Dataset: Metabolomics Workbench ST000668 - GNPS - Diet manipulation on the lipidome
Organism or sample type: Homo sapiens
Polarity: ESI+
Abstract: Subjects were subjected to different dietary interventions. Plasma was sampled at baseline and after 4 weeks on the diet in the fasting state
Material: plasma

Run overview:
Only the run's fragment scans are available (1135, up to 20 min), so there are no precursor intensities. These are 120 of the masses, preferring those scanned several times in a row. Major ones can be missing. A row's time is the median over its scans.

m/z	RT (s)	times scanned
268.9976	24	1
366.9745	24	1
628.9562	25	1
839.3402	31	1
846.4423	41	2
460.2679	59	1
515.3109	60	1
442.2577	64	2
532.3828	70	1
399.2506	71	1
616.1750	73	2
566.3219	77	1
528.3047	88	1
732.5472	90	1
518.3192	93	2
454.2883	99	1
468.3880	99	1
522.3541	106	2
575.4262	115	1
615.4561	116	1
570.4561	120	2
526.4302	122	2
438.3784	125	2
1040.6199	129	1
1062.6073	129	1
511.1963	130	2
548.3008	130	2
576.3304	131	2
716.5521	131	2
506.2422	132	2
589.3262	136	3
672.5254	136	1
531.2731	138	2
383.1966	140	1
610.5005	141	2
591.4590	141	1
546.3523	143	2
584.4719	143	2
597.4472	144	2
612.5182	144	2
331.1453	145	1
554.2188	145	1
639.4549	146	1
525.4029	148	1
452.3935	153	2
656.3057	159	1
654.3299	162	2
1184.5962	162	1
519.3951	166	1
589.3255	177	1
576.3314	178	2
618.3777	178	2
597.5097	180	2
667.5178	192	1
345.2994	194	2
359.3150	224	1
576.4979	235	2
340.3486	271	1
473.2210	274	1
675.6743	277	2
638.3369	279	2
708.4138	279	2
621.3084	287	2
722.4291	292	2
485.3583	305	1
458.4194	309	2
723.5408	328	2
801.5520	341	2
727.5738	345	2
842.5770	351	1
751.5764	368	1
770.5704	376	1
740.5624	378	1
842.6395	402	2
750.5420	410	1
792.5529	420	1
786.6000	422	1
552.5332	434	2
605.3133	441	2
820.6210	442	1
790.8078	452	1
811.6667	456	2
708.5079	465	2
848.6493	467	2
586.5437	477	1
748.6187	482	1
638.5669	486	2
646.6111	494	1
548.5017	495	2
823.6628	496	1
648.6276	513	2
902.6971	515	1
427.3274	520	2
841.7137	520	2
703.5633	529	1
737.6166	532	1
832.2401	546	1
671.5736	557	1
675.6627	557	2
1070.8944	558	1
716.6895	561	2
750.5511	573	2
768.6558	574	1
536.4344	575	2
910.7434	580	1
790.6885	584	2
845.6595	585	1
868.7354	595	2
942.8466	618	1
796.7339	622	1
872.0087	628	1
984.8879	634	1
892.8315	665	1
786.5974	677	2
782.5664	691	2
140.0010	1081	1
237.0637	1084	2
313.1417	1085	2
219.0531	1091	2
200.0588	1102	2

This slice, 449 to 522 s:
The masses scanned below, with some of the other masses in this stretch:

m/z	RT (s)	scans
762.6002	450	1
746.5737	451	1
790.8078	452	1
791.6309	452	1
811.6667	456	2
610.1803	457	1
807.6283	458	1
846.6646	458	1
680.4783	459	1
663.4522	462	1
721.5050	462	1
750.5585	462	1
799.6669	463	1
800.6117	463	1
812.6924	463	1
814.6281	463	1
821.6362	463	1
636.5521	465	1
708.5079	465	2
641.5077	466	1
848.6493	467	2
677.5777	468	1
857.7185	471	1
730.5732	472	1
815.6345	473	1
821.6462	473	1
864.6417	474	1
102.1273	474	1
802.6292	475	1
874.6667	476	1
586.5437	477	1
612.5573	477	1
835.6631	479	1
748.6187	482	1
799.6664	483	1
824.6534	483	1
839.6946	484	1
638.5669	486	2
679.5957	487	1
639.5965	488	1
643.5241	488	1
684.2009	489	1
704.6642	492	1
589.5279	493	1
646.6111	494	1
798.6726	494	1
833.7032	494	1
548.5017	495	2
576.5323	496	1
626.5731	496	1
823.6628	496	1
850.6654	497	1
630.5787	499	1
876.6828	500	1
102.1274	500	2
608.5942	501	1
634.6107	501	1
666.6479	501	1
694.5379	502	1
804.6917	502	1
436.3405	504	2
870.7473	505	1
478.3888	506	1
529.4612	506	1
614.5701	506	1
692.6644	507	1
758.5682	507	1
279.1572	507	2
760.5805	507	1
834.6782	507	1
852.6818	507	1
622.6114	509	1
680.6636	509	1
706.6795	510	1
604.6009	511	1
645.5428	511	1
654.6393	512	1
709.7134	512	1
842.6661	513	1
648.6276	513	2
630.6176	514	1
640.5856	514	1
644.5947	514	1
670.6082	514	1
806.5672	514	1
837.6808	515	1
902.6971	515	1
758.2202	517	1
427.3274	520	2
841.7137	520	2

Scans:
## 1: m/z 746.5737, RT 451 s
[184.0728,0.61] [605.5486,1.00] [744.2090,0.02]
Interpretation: Ion formula C41H81NO8P+; adduct and structure open. A better scan would help confirm this.
Annotated peaks: 605.5486 = C39H73O4+ loss of C2H8NO4P; 184.0728 = C5H15NO4P+

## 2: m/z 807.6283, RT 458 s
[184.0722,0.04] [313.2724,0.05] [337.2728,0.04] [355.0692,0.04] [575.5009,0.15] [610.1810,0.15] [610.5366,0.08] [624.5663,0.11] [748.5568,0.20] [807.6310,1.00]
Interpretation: Ion formula probably C45H89N2NaO6P+. A better scan would help confirm this.
Annotated peaks: 807.6310 = precursor; 748.5568 = C42H80NNaO6P+ loss of C3H9N

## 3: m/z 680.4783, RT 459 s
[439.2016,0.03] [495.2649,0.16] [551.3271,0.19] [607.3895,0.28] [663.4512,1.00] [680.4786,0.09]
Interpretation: [M+NH4]+ of C42H63O4P, probably Tris(2,4-di-tert-butylphenyl)phosphate, CC(C)(C)c1ccc(OP(=O)(Oc2ccc(C(C)(C)C)cc2C(C)(C)C)Oc2ccc(C(C)(C)C)cc2C(C)(C)C)c(C(C)(C)C)c1.
Chance of each structure for C42H63O4P [M+NH4]+: 73% Tris(2,4-di-tert-butylphenyl)phosphate, CC(C)(C)c1ccc(OP(=O)(Oc2ccc(C(C)(C)C)cc2C(C)(C)C)Oc2ccc(C(C)(C)C)cc2C(C)(C)C)c(C(C)(C)C)c1; 4% tris(3,5-ditert-butylphenyl) phosphate, CC(C)(C)c1cc(OP(=O)(Oc2cc(C(C)(C)C)cc(C(C)(C)C)c2)Oc2cc(C(C)(C)C)cc(C(C)(C)C)c2)cc(C(C)(C)C)c1; 23% not listed
Annotated peaks: 680.4786 = precursor; 663.4512 = C42H64O4P+ loss of NH3; 607.3895 = C38H56O4P+ loss of C4H11N; 551.3271 = C34H48O4P+ loss of C8H19N; 495.2649 = C30H40O4P+ loss of C12H27N

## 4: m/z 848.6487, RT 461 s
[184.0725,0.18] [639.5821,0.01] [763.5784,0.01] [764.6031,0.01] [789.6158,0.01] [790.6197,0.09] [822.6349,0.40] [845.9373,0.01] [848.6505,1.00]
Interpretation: Likely formula C50H90NO7P ([M+H]+, ion C50H91NO7P+).
Annotated peaks: 848.6505 = precursor; 822.6349 = C48H89NO7P+ loss of C2H2; 790.6197 = C48H87O6P+•; 184.0725 = C5H15NO4P+

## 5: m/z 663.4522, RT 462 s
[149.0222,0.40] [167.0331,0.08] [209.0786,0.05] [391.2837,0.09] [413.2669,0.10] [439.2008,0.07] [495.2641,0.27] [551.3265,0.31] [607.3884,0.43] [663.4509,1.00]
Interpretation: Elutes with scan 3, and the two masses fit one molecule, C42H63O4P, as [M+NH4]+ there and [M+H]+ here. [M+H]+ of C42H63O4P, probably Tris(2,4-di-tert-butylphenyl)phosphate, CC(C)(C)c1ccc(OP(=O)(Oc2ccc(C(C)(C)C)cc2C(C)(C)C)Oc2ccc(C(C)(C)C)cc2C(C)(C)C)c(C(C)(C)C)c1.
Chance of each structure for C42H63O4P [M+H]+: 88% Tris(2,4-di-tert-butylphenyl)phosphate, CC(C)(C)c1ccc(OP(=O)(Oc2ccc(C(C)(C)C)cc2C(C)(C)C)Oc2ccc(C(C)(C)C)cc2C(C)(C)C)c(C(C)(C)C)c1; 12% not listed
Annotated peaks: 663.4509 = precursor; 607.3884 = C38H56O4P+ loss of C4H8; 551.3265 = C34H48O4P+ loss of C8H16; 495.2641 = C30H40O4P+ loss of C12H24; 439.2008 = C26H32O4P+

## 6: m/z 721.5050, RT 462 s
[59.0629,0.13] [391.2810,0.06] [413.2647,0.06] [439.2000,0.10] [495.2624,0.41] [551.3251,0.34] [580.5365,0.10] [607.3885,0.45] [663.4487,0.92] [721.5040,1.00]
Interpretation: Ion formula probably C44H70N2O4P+. Another ion of the same compound would help confirm this.
Annotated peaks: 721.5040 = precursor; 663.4487 = C42H64O4P+ loss of C2H6N2; 607.3885 = C38H56O4P+ loss of C6H14N2; 551.3251 = C34H48O4P+ loss of C10H22N2; 495.2624 = C30H40O4P+; 439.2000 = C26H32O4P+

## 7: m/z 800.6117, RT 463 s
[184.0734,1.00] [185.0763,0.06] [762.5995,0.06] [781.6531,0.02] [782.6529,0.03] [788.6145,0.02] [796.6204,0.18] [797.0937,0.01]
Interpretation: Ion formula probably C45H87NO8P+. A better scan would help confirm this.
Annotated peaks: 762.5995 = C42H85NO8P+ loss of C3H2; 184.0734 = C5H15NO4P+

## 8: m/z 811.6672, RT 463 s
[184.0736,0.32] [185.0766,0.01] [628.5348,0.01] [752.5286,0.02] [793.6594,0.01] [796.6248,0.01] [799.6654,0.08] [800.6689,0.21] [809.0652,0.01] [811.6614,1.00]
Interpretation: SM 42:3;O2, C47H91N2O6P, [M+H]+; sphingomyelin by its class-specific fragments. Only the total of carbons and double bonds is known.
Annotated peaks: 811.6614 = precursor; 184.0736 = C5H15NO4P+

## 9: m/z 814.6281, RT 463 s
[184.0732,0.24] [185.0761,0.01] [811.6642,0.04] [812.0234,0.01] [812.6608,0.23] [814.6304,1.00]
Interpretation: [M+H]+ of PC 38:2, C46H88NO8P (rule-based lipid annotation). Only the total of carbons and double bonds is known.
Annotated peaks: 814.6304 = precursor; 184.0732 = C5H15NO4P+

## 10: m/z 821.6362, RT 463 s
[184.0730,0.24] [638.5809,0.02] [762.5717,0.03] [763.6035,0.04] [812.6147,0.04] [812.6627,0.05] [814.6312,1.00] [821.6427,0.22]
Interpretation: Ion formula probably C44H90N2O9P+. Some main peaks are unassigned, so the spectrum may be mixed.

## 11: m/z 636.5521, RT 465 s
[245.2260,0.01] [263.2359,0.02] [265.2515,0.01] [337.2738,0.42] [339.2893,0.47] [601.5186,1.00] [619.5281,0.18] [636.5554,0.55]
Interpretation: [M+NH4]+ of DG 18:1_18:2, C39H70O5 (rule-based lipid annotation). Chain lengths come from the fragments; sn-positions and double-bond positions are open.
Annotated peaks: 636.5554 = precursor; 619.5281 = C39H71O5+ loss of NH3; 601.5186 = C39H69O4+ loss of H2O + NH3; 339.2893 = C21H39O3+; 337.2738 = C21H37O3+

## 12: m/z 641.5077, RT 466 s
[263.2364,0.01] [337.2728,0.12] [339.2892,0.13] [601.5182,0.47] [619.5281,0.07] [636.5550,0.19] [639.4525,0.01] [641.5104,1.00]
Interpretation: Comes out with scan 11, and together they fit one molecule, C39H70O5, as [M+NH4]+ there and [M+Na]+ here. That would make the ion C39H70NaO5+.
Annotated peaks: 641.5104 = precursor; 339.2892 = C21H39O3+

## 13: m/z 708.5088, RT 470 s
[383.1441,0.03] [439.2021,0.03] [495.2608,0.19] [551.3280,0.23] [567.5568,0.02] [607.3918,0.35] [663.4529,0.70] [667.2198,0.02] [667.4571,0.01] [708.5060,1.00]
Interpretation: Precursor loses C2H7N to 663.4529. Tentative formulas, best first: C37H76NO7P2+, score 0.33.

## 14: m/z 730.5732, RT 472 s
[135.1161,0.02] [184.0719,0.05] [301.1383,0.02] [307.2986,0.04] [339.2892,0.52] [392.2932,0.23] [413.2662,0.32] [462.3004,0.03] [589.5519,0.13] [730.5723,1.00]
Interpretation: Ion formula C41H81NO7P+; adduct and structure open.
Annotated peaks: 730.5723 = precursor; 589.5519 = C39H73O3+ loss of C2H8NO4P; 462.3004 = C23H45NO6P+; 413.2662 = C19H42O7P+; 339.2892 = C21H39O3+; 307.2986 = C21H39O+; 184.0719 = C5H15NO4P+; 135.1161 = C10H15+

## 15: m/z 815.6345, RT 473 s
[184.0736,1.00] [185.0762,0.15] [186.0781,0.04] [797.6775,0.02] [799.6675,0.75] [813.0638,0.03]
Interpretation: Likely the lipid PC 38:2 (C46H88NO8P, [M+H]+). What was isolated is the M+1 isotope of that ion.

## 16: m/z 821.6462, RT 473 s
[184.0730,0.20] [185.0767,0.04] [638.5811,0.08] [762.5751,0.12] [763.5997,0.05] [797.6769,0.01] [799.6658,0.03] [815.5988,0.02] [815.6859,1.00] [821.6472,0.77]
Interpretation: Ion formula probably C46H91N2NaO6P+. A better scan would help confirm this.

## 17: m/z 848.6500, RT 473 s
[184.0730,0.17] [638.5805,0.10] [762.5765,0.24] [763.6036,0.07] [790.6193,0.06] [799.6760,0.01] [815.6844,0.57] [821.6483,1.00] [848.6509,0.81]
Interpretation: Ion formula probably C50H91NO7P+. A better scan would help confirm this.

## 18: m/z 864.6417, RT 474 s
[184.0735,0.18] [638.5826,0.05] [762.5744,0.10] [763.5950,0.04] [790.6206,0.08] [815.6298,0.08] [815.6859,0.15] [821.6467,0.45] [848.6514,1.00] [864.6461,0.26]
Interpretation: Ion formula C50H91NO8P+; adduct and structure open.

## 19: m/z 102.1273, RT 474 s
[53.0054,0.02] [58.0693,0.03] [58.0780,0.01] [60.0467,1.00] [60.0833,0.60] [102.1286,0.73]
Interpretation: Ion formula probably C6H16N+. Some main peaks are unassigned, so the spectrum may be mixed.

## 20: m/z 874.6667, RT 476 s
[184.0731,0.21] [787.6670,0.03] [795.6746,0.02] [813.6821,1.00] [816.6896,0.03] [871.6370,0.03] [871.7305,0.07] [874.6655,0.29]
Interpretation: Ion formula probably C52H93NO7P+.

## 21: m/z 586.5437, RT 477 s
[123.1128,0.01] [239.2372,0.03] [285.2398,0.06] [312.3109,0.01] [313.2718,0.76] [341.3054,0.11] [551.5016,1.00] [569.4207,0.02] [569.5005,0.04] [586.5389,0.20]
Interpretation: Likely formula C35H68O5 ([M+NH4]+, ion C35H72NO5+).
Annotated peaks: 586.5389 = precursor; 551.5016 = C35H67O4+ loss of H2O + NH3; 341.3054 = C21H41O3+; 313.2718 = C19H37O3+

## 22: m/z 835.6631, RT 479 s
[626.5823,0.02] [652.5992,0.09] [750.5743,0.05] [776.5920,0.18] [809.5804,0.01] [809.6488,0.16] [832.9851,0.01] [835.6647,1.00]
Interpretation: Likely formula C47H93N2O6P ([M+Na]+, ion C47H93N2NaO6P+).
Annotated peaks: 835.6647 = precursor; 776.5920 = C44H84NNaO6P+ loss of C3H9N; 750.5743 = C42H82NNaO6P+ loss of C5H11N

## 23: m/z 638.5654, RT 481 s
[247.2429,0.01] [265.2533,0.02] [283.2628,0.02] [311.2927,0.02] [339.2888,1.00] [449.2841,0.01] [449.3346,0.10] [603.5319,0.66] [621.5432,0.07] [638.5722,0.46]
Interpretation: Likely formula C39H72O5 ([M+NH4]+, ion C39H76NO5+).
Annotated peaks: 638.5722 = precursor; 621.5432 = C39H73O5+ loss of NH3; 603.5319 = C39H71O4+ loss of H2O + NH3; 339.2888 = C21H39O3+

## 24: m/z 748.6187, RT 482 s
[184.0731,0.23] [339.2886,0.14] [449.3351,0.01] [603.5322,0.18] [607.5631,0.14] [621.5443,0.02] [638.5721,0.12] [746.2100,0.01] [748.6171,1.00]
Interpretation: ether phosphatidylcholine; PC O-34:0; C42H86NO7P; [M+H]+. Sum composition; the individual chains are not resolved.
Annotated peaks: 748.6171 = precursor; 607.5631 = C39H75O4+; 603.5322 = C39H71O4+; 339.2886 = C21H39O3+; 184.0731 = C5H15NO4P+

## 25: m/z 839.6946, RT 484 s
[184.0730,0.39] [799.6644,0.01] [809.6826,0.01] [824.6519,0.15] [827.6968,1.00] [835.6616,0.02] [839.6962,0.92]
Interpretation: Tentatively the lipid SM 44:3;O2 (C49H95N2O6P, [M+H]+).
Annotated peaks: 839.6962 = precursor; 184.0730 = C5H15NO4P+

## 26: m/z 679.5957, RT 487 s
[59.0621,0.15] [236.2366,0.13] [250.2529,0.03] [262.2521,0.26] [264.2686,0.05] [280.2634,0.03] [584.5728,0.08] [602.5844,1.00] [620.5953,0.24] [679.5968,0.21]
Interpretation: Likely inorganic or metal-containing ion. A better scan would help confirm this.

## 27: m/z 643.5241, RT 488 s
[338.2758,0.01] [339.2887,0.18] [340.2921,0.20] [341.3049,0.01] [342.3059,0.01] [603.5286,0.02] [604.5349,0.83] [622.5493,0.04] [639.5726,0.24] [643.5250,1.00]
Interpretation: Comes out with scan 23, and the two masses fit one molecule, C39H72O5, as [M+NH4]+ there and [M+Na]+ here. So this ion is probably C39H72NaO5+.

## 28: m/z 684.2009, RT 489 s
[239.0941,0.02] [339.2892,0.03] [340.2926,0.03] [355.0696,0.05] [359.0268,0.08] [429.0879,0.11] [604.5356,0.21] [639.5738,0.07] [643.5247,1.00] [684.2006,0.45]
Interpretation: Likely siloxane background ion.

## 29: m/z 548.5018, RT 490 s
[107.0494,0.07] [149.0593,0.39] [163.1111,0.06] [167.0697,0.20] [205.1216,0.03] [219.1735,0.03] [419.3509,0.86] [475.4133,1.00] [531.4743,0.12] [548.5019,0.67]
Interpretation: Likely Irganox 1076, CCCCCCCCCCCCCCCCCCOC(=O)CCc1cc(C(C)(C)C)c(O)c(C(C)(C)C)c1 or a close isomer (C35H62O3, [M+NH4]+).
Annotated peaks: 548.5019 = precursor; 531.4743 = C35H63O3+ loss of NH3; 475.4133 = C31H55O3+ loss of C4H11N; 419.3509 = C27H47O3+ loss of C8H19N; 167.0697 = C9H11O3+; 163.1111 = C11H15O+; 149.0593 = C9H9O2+; 107.0494 = C7H7O+

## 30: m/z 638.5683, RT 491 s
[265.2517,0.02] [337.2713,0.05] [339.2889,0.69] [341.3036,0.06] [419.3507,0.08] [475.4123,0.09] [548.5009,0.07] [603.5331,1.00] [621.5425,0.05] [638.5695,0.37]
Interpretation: DG 18:1_18:1, C39H72O5, [M+NH4]+; diacylglycerol by its class-specific fragments. Chain lengths come from the fragments; sn-positions and double-bond positions are open.
Annotated peaks: 638.5695 = precursor; 621.5425 = C39H73O5+ loss of NH3; 603.5331 = C39H71O4+ loss of H2O + NH3; 548.5009 = C35H66NO3+ loss of C4H10O2; 341.3036 = C21H41O3+; 339.2889 = C21H39O3+; 337.2713 = C21H37O3+

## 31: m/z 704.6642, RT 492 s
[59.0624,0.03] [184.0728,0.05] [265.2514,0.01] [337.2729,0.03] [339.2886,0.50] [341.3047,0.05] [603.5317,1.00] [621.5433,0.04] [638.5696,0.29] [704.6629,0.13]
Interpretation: Tentative formulas, best first: C44H86N3O3+, score 0.29.

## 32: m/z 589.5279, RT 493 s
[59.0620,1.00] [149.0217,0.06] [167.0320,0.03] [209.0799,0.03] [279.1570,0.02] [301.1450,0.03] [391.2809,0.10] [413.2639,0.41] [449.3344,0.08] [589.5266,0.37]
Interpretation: Ion formula C37H69N2O3+; adduct and structure open. Another ion of the same compound would help confirm this. Some main peaks are unassigned, so the spectrum may be mixed.

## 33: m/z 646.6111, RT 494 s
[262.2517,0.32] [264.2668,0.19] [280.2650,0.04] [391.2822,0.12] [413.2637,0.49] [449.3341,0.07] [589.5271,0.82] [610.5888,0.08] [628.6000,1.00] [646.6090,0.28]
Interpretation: Tentatively the lipid Cer 42:3;O2 (C42H79NO3, [M+H]+).
Annotated peaks: 646.6090 = precursor; 628.6000 = C42H78NO2+ loss of H2O; 610.5888 = C42H76NO+ loss of 2 H2O; 264.2668 = C18H34N+; 262.2517 = C18H32N+

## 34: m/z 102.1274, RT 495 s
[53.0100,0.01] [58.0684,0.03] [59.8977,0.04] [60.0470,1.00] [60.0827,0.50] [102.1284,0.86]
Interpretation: Ion formula probably C6H16N+. May be an in-source fragment. Some main peaks are unassigned, so the spectrum may be mixed.

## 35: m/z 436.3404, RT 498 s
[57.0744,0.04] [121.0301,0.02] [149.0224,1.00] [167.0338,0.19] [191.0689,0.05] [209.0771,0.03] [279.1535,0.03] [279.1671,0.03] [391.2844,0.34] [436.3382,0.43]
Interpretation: Likely formula C26H42O4 ([M+NH4]+, ion C26H46NO4+).
Annotated peaks: 436.3382 = precursor; 391.2844 = C24H39O4+ loss of C2H7N; 191.0689 = C11H11O3+; 167.0338 = C8H7O4+; 149.0224 = C8H5O3+

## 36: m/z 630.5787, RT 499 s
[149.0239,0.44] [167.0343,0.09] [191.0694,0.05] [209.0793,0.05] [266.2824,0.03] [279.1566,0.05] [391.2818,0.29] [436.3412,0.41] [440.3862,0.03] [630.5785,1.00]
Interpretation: Ion formula probably C39H77NNaO3+. Another ion of the same compound would help confirm this.

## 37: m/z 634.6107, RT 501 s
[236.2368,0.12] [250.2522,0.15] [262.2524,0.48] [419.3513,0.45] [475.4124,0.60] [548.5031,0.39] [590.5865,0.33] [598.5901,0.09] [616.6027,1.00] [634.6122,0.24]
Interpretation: Ion formula C41H80NO3+; adduct and structure open.
Annotated peaks: 634.6122 = precursor; 616.6027 = C41H78NO2+ loss of H2O; 598.5901 = C41H76NO+ loss of 2 H2O; 590.5865 = C39H76NO2+ loss of C2H4O; 548.5031 = C35H66NO3+ loss of C6H14; 262.2524 = C18H32N+; 250.2522 = C17H32N+; 236.2368 = C16H30N+

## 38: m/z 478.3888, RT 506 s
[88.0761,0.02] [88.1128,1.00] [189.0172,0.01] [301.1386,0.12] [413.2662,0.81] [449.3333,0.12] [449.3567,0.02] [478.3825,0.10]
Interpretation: Ion formula C29H52NO4+; adduct and structure open. A better scan would help confirm this.

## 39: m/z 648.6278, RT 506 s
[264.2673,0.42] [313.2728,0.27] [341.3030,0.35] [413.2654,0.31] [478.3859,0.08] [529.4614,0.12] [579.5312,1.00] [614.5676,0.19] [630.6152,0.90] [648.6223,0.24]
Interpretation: Level 3: Cer 18:1;O2/24:1 | C42H81NO3 | [M+H]+. Double-bond positions are not determined.
Annotated peaks: 648.6223 = precursor; 630.6152 = C42H80NO2+ loss of H2O; 341.3030 = C21H41O3+; 313.2728 = C19H37O3+; 264.2673 = C18H34N+

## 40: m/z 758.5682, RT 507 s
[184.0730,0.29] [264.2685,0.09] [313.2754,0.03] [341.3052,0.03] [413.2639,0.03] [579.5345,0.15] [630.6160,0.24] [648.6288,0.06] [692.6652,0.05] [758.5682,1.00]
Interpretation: phosphatidylcholine; PC 34:2; C42H80NO8P; [M+H]+.
Annotated peaks: 758.5682 = precursor; 579.5345 = C37H71O4+ loss of C5H10NO4P; 413.2639 = C19H42O7P+; 341.3052 = C21H41O3+; 264.2685 = C18H34N+; 184.0730 = C5H15NO4P+

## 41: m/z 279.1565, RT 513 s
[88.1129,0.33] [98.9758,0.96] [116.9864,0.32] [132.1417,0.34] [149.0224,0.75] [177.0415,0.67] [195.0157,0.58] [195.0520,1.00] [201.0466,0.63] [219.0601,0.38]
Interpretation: Ion formula C16H23O4+; adduct and structure open. A better scan would help confirm this. Some main peaks are unassigned, so the spectrum may be mixed.

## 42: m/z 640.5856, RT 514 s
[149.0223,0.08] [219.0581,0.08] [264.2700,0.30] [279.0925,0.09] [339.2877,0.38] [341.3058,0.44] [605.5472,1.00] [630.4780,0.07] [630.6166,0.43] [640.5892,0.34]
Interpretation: Ion formula C39H78NO5+; adduct and structure open.
Annotated peaks: 640.5892 = precursor; 605.5472 = C39H73O4+ loss of H2O + NH3; 341.3058 = C21H41O3+; 339.2877 = C21H39O3+; 264.2700 = C18H34N+

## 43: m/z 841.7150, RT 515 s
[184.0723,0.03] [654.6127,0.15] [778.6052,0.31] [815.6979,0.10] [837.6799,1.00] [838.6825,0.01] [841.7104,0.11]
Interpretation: Ion formula probably C49H98N2O6P+. Some main peaks are unassigned, so the spectrum may be mixed.

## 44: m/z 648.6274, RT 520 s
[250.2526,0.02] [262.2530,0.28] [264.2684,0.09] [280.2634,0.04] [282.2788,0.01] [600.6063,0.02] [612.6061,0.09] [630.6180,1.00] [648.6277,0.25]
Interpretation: Likely formula C42H81NO3 ([M+H]+, ion C42H82NO3+).
Annotated peaks: 648.6277 = precursor; 630.6180 = C42H80NO2+ loss of H2O; 612.6061 = C42H78NO+ loss of 2 H2O; 264.2684 = C18H34N+; 262.2530 = C18H32N+

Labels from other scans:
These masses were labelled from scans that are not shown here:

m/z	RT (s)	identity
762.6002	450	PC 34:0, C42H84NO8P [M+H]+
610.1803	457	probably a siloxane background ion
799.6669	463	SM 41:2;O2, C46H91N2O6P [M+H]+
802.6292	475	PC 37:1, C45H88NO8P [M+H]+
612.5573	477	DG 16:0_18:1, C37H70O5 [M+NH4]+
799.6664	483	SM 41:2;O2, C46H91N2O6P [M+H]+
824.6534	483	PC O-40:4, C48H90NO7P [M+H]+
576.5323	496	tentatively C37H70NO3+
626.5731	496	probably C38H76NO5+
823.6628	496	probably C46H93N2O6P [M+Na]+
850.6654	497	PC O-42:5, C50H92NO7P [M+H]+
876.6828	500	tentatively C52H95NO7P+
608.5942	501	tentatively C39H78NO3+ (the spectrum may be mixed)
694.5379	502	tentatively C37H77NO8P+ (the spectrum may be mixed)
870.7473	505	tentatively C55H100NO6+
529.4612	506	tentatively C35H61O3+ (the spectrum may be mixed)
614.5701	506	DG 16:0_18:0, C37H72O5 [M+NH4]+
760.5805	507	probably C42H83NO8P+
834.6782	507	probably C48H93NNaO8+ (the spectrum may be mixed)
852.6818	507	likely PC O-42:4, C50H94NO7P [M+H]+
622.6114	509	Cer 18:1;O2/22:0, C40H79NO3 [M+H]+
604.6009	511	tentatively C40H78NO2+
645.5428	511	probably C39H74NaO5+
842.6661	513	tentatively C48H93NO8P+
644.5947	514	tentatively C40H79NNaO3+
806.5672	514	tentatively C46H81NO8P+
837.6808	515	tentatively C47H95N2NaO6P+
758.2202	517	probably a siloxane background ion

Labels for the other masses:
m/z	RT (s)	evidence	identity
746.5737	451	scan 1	probably C41H81NO8P+
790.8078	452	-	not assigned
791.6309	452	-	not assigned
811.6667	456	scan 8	SM 42:3;O2, C47H91N2O6P [M+H]+
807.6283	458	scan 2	tentatively C45H89N2NaO6P+
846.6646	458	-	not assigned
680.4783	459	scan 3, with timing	probably [M+NH4]+ of the molecule that gives 663.4522 (likely Tris(2,4-di-tert-butylphenyl)phosphate), usually a lab contaminant
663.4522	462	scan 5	likely Tris(2,4-di-tert-butylphenyl)phosphate, C42H63O4P [M+H]+, usually a lab contaminant
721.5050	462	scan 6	tentatively C44H70N2O4P+
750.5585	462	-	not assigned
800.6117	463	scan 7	tentatively C45H87NO8P+
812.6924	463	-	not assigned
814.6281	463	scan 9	PC 38:2, C46H88NO8P [M+H]+
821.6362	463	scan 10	tentatively C44H90N2O9P+ (the spectrum may be mixed)
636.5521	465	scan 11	DG 18:1_18:2, C39H70O5 [M+NH4]+
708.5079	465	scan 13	not assigned
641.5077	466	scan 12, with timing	probably [M+Na]+ of the molecule that gives 636.5521 (DG 18:1_18:2)
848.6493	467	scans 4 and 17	probably C50H90NO7P [M+H]+
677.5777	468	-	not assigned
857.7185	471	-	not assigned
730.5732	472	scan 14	C41H81NO7P+
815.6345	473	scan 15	perhaps an isotope peak of C46H89NO8P+
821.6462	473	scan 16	tentatively C46H91N2NaO6P+
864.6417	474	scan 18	probably C50H91NO8P+
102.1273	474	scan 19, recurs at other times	tentatively C6H16N+ (the spectrum may be mixed) (perhaps background, or a peak's tail)
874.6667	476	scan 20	tentatively C52H93NO7P+
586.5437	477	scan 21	probably C35H68O5 [M+NH4]+
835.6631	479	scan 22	probably C47H93N2O6P [M+Na]+
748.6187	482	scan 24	PC O-34:0, C42H86NO7P [M+H]+
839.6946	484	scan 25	tentatively SM 44:3;O2, C49H95N2O6P [M+H]+
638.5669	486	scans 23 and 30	DG 18:1_18:1, C39H72O5 [M+NH4]+
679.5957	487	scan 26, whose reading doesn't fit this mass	not assigned
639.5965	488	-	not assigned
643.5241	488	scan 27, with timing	probably [M+Na]+ of the molecule that gives 638.5669 (DG 18:1_18:1)
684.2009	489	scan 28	probably a siloxane background ion
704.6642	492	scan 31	not assigned
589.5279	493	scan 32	probably C37H69N2O3+ (the spectrum may be mixed)
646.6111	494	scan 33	tentatively Cer 42:3;O2, C42H79NO3 [M+H]+
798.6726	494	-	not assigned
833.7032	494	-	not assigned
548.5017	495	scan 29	likely Irganox 1076 or an isomer, C35H62O3 [M+NH4]+, usually a lab contaminant
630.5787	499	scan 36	tentatively C39H77NNaO3+
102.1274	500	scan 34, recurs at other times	tentatively C6H16N+ (the spectrum may be mixed) (perhaps background, or a peak's tail)
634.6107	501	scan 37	C41H80NO3+
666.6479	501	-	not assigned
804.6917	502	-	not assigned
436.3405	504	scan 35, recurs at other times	probably C26H42O4 [M+NH4]+ (perhaps background, or a peak's tail)
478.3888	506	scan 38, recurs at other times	probably C29H52NO4+ (perhaps background, or a peak's tail)
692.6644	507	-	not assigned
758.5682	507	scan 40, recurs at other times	PC 34:2, C42H80NO8P [M+H]+ (perhaps background, or a peak's tail)
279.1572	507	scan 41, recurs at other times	probably C16H23O4+ (the spectrum may be mixed) (perhaps background, or a peak's tail)
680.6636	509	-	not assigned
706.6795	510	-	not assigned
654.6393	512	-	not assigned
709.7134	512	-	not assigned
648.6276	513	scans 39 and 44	Cer 18:1;O2/24:1, C42H81NO3 [M+H]+
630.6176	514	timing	probably [M+H-H2O]+ of the molecule that gives 648.6276 (Cer 18:1;O2/24:1)
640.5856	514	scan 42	C39H78NO5+
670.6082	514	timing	probably [M+Na]+ of the molecule that gives 648.6276 (Cer 18:1;O2/24:1)
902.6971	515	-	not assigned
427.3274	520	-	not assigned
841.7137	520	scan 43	tentatively C49H98N2O6P+ (the spectrum may be mixed)

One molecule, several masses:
- At 462 s, 2 masses probably come from one molecule, likely Tris(2,4-di-tert-butylphenyl)phosphate (C42H63O4P), usually a lab contaminant: 663.4522 [M+H]+ and 680.4783 [M+NH4]+.
- At 465 s, 2 masses probably come from one molecule, DG 18:1_18:2 (C39H70O5): 636.5521 [M+NH4]+ and 641.5077 [M+Na]+.
- At 486 s, 2 masses probably come from one molecule, DG 18:1_18:1 (C39H72O5): 638.5669 [M+NH4]+ and 643.5241 [M+Na]+.
- At 513 s, 3 masses probably come from one molecule, Cer 18:1;O2/24:1 (C42H81NO3): 648.6276 [M+H]+, 670.6082 [M+Na]+ and 630.6176 [M+H-H2O]+.